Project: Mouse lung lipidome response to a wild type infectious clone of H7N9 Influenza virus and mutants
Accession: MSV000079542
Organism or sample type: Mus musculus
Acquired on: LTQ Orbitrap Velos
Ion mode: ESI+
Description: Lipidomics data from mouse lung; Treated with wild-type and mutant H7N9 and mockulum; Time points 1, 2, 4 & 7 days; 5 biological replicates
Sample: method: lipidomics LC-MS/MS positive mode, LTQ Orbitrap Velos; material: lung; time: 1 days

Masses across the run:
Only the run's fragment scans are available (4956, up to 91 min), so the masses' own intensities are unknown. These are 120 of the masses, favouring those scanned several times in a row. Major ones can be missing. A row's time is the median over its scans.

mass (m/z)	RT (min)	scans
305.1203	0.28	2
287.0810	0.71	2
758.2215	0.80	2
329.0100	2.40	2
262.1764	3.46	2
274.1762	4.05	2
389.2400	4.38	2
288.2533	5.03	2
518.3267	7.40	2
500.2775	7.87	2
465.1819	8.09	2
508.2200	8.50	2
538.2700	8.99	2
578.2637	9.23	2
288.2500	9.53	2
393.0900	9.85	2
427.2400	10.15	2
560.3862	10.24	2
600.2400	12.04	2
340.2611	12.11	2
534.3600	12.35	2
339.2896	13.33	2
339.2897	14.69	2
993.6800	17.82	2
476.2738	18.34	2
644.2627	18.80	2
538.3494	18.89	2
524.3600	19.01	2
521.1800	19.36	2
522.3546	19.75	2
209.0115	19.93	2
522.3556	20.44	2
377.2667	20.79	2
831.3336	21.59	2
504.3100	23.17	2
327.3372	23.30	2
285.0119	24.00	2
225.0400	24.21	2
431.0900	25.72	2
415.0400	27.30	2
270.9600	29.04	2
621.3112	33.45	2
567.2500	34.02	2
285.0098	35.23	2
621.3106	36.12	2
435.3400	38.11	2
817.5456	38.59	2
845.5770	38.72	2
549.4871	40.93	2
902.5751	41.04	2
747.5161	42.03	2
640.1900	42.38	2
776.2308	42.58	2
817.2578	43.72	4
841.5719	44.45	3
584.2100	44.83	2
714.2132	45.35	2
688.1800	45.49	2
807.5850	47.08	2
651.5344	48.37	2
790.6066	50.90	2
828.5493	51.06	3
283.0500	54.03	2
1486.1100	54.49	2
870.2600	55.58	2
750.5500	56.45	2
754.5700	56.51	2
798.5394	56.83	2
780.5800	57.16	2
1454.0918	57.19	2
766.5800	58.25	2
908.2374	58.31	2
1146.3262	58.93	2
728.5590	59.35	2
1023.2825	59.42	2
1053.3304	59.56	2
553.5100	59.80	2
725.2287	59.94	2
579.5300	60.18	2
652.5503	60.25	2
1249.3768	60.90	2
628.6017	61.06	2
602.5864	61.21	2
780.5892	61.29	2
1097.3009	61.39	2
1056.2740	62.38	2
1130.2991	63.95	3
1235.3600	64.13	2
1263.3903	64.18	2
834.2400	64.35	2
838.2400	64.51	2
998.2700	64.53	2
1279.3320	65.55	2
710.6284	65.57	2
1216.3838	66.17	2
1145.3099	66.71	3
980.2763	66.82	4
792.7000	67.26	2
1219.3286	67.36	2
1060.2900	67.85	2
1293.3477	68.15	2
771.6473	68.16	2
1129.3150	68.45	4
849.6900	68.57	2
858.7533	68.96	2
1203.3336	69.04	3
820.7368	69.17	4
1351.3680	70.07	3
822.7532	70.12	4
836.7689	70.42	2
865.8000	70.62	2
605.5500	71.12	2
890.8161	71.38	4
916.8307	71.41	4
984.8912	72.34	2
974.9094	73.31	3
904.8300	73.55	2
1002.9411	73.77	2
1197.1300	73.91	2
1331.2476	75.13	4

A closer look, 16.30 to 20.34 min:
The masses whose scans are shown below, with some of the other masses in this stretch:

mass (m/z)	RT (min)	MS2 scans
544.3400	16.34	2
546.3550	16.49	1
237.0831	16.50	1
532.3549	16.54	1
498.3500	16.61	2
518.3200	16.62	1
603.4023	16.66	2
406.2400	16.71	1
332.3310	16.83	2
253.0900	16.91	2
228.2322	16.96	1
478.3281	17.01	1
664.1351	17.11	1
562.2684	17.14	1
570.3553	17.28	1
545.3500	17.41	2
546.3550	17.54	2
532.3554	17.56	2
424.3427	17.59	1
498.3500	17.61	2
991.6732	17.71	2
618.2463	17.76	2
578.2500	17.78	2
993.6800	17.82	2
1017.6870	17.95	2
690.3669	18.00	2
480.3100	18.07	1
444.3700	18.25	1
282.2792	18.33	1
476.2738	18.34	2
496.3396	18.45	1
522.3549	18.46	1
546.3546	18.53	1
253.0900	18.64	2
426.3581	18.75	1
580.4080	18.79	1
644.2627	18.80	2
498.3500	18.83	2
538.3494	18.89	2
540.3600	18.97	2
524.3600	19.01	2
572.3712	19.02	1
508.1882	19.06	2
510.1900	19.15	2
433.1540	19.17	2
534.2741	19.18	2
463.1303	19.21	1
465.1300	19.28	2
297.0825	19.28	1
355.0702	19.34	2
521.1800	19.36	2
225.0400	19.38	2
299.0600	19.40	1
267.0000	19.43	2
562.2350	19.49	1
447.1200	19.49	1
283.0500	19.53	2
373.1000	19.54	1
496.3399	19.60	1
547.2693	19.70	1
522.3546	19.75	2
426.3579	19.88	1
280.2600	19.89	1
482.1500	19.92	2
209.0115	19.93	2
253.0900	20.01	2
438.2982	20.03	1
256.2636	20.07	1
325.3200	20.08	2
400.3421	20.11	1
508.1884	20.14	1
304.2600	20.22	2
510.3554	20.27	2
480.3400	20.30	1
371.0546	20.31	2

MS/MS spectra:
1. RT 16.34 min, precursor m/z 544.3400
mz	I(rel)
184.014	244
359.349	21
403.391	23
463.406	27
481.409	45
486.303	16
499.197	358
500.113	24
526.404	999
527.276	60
The ion is C28H51NO7P+. A better scan would help confirm this. Much of the strong signal is not assigned to this ion.

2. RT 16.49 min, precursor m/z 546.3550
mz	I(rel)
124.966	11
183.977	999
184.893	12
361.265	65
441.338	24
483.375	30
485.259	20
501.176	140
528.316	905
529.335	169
The ion is C28H53NO7P+. A better scan would help confirm this.

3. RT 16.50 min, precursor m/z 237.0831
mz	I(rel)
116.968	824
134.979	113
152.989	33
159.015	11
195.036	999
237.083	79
Likely inorganic or metal-containing ion.

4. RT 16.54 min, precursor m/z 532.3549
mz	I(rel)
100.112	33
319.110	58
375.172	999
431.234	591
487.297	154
Precursor loses C2H7N to 487.297. Tentative formulas, best first: C31H51NO4P+ 0.37. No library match.

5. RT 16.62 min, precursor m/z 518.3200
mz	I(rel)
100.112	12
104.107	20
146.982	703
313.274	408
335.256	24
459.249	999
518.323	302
C24H50NNaO7P+; most likely C24H50NO7P as [M+Na]+. No structure assigned. Class: Glycerophospholipids.
Peaks:
- 518.323 C24H50NNaO7P+ (precursor)
- 459.249 C21H41NaO7P+ (C3H9N lost)
- 313.274 C19H37O3+
- 146.982 C2H5NaO4P+

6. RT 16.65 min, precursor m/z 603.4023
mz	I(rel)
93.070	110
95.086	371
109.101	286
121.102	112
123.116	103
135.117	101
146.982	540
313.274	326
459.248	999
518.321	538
Low-mass fragments fit 135.117 C10H15+, 123.116 C9H15+, 121.102 C9H13+, 109.101 C8H13+, 95.086 C7H11+, 93.070 C7H9+. No formula scored well. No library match.

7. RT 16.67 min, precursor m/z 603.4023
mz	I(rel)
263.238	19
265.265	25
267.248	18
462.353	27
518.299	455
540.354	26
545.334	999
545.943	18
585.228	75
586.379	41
Tentative formulas, best first: C34H55N2O7+ 0.16. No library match.

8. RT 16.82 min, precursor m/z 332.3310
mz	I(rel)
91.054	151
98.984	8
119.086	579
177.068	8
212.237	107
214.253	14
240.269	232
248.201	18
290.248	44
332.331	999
Ion formula probably C23H42N+.
Peaks:
- 332.331 C23H42N+ (precursor)
- 240.269 C16H34N+ (C7H8 lost)
- 212.237 C14H30N+
- 119.086 C9H11+
- 91.054 C7H7+
Candidates for C23H42N [M]+, with the chance of each:
- 0.27 dodecyl-[(4-ethylphenyl)methyl]-dimethylazanium, CCCCCCCCCCCC[N+](C)(C)Cc1ccc(CC)cc1
- 0.08 Benzyl-dimethyl-tetradecylammonium, CCCCCCCCCCCCCC[N+](C)(C)Cc1ccccc1
- 0.06 dodecyl-dimethyl-(1-phenylpropan-2-yl)azanium, CCCCCCCCCCCC[N+](C)(C)C(C)Cc1ccccc1
- 0.59 something else

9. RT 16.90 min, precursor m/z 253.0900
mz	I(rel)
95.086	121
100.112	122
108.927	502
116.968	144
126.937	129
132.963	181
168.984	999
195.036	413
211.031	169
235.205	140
Low-mass fragments fit 95.086 C7H11+. No formula scored well. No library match.

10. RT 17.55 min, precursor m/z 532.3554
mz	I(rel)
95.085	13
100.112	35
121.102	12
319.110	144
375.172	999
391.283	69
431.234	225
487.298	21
Tentative formulas, best first: C31H51NO4P+ 0.22. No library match.

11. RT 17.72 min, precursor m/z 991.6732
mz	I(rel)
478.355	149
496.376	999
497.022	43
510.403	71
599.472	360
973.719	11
The ion is C48H101N2O14P2+. A better scan would help confirm this.
Peaks:
- 496.376 C25H55NO6P+
- 478.355 C28H48NO5+

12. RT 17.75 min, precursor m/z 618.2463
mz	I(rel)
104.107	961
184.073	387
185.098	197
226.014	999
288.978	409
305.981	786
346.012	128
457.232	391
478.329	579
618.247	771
Low-mass fragments fit 104.107 C5H14NO+. No formula scored well. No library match.

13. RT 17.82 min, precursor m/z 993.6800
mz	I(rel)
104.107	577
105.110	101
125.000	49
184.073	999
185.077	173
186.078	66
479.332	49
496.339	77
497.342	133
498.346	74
Ion formula probably C48H101N2O14P2+. The selected precursor is its M+2 isotope peak.

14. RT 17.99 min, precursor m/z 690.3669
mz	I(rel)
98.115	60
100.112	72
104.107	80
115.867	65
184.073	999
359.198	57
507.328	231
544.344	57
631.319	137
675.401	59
Low-mass fragments fit 104.107 C5H14NO+, 100.112 C6H14N+. No formula scored well. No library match.

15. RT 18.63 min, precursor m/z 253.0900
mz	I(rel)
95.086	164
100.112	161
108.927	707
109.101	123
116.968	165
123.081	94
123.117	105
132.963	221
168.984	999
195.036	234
Low-mass fragments fit 123.117 C9H15+, 123.081 C8H11O+, 109.101 C8H13+, 95.086 C7H11+. No formula scored well. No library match.

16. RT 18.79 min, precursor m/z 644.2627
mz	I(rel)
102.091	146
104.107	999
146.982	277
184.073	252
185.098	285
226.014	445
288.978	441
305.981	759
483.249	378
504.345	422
Low-mass fragments fit 104.107 C5H14NO+, 102.091 C5H12NO+. No formula scored well. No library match.

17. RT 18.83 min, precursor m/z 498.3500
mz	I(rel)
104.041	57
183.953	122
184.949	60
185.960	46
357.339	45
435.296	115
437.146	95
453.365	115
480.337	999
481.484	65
Tentative formulas, best first: C31H49NO2P+ 0.10. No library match.

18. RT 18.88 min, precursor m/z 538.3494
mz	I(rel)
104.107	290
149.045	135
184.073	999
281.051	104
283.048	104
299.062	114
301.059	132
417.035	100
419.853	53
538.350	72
Tentative formulas, best first: C26H53NO8P+ 0.85. Top candidate: [M+H]+ of C26H52NO8P. Under C26H53NO8P+: assigned product ions: 184.073 C5H15NO4P+, 149.045 C5H9O5+, 104.107 C5H14NO+. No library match.

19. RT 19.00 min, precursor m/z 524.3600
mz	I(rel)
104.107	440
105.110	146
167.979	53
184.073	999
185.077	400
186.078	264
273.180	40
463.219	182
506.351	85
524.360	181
Ion formula probably C26H53NO7P+. The selected precursor is its M+2 isotope peak.

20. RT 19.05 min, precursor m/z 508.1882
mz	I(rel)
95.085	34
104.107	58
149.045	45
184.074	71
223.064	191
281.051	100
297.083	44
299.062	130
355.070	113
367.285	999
Likely siloxane background ion.

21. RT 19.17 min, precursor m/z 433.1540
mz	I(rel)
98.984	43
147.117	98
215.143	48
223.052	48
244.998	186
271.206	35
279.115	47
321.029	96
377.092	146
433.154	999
Precursor loses C4H8 to 377.092. Low-mass fragments fit 147.117 C11H15+. No formula scored well. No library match.

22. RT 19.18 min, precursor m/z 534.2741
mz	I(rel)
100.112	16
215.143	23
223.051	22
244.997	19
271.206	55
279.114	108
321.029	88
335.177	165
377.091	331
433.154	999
No formula scored well. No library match.

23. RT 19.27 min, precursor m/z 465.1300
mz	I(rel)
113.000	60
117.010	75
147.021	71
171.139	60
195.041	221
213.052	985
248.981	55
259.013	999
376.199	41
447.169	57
Low-mass fragments fit 171.139 C10H19O2+. Tentative formulas, best first: C19H26N2NaO8S+ 0.27. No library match.

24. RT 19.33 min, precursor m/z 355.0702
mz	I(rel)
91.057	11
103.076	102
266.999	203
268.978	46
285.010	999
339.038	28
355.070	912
Likely siloxane background ion.

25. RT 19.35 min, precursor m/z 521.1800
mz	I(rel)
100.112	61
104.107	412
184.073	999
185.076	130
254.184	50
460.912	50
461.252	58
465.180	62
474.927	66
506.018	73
Low-mass fragments fit 104.107 C5H14NO+, 100.112 C6H14N+. No formula scored well. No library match.

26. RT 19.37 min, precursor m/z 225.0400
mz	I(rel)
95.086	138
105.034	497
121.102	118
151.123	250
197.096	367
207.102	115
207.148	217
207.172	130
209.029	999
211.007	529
No formula scored well. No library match.

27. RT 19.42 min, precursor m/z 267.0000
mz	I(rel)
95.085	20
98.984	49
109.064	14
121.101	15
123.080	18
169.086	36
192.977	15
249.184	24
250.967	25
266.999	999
Likely inorganic or metal-containing ion. A better scan would help confirm this.

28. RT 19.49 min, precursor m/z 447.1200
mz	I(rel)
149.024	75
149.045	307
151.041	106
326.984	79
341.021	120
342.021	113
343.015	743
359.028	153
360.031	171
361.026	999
No formula scored well. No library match.

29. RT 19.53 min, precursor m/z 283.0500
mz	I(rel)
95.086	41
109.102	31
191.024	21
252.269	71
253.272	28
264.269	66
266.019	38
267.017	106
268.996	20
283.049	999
Low-mass fragments fit 95.086 C7H11+. No formula scored well. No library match.

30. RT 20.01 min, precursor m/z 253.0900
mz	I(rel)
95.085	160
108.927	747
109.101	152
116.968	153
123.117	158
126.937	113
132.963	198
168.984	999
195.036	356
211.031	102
Low-mass fragments fit 123.117 C9H15+, 109.101 C8H13+, 95.085 C7H11+. No formula scored well. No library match.

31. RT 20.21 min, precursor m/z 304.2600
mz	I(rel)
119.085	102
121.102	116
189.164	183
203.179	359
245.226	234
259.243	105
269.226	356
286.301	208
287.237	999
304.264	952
No formula scored well. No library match.

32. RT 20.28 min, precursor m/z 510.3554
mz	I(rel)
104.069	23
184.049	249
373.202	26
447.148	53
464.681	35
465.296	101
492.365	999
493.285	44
Ion formula probably C25H53NO7P+. Much of the strong signal is not assigned to this ion.

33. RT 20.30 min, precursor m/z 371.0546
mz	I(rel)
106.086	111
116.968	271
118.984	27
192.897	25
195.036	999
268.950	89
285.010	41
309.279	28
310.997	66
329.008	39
Likely metal adduct ion.

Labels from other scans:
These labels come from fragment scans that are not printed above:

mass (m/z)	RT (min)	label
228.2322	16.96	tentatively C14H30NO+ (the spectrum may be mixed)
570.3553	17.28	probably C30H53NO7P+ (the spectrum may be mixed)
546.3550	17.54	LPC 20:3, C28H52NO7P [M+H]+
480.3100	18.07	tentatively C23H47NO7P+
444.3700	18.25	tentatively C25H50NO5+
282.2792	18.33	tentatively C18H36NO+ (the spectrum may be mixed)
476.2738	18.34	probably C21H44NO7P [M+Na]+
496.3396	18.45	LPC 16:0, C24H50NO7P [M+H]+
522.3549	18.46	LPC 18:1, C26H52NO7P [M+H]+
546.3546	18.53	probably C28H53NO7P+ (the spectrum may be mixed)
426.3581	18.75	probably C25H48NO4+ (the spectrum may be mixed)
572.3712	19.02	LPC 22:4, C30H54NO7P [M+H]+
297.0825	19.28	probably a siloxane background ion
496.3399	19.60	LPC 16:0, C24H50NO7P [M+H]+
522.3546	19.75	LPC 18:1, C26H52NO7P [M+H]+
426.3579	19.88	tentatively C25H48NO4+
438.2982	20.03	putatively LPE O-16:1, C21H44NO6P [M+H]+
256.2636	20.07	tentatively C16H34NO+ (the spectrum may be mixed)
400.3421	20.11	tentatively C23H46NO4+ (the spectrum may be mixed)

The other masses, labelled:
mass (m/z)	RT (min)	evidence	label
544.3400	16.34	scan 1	probably C28H51NO7P+ (the spectrum may be mixed)
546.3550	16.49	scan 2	probably C28H53NO7P+
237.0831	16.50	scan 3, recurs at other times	probably an inorganic or metal-containing ion (perhaps background, or a peak's tail)
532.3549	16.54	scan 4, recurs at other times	unknown (perhaps background, or a peak's tail)
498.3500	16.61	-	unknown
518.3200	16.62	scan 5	probably C24H50NO7P [M+Na]+
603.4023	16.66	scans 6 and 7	unknown
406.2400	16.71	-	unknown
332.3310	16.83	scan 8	tentatively C23H42N+
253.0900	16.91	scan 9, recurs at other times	unknown (perhaps background, or a peak's tail)
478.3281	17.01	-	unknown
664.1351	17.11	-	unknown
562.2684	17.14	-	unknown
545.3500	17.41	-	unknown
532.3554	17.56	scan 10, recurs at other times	unknown (perhaps background, or a peak's tail)
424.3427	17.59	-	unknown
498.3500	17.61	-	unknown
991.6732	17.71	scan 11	probably C48H101N2O14P2+
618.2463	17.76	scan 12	unknown
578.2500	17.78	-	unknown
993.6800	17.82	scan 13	perhaps an isotope peak of C48H101N2O14P2+
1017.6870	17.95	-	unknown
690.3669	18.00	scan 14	unknown
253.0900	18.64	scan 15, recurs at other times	unknown (perhaps background, or a peak's tail)
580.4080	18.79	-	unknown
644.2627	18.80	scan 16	unknown
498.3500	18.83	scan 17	unknown
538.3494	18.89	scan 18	unknown
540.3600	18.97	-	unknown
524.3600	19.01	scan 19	perhaps an isotope peak of C26H53NO7P+
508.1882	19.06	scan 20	probably a siloxane background ion
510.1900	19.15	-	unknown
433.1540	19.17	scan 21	unknown
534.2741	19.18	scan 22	unknown
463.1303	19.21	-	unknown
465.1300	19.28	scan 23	unknown
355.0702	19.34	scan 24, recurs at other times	probably a siloxane background ion (perhaps background, or a peak's tail)
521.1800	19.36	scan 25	unknown
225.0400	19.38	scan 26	unknown
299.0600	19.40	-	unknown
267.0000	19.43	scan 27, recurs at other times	probably an inorganic or metal-containing ion (perhaps background, or a peak's tail)
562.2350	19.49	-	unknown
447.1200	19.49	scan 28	unknown
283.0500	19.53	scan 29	unknown
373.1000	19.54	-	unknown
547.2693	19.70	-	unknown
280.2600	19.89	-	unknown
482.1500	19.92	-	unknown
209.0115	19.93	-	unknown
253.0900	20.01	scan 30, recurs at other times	unknown (perhaps background, or a peak's tail)
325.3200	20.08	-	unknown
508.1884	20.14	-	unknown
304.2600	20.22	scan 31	unknown
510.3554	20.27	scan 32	tentatively C25H53NO7P+ (the spectrum may be mixed)
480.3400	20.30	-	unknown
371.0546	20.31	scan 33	probably a metal adduct ion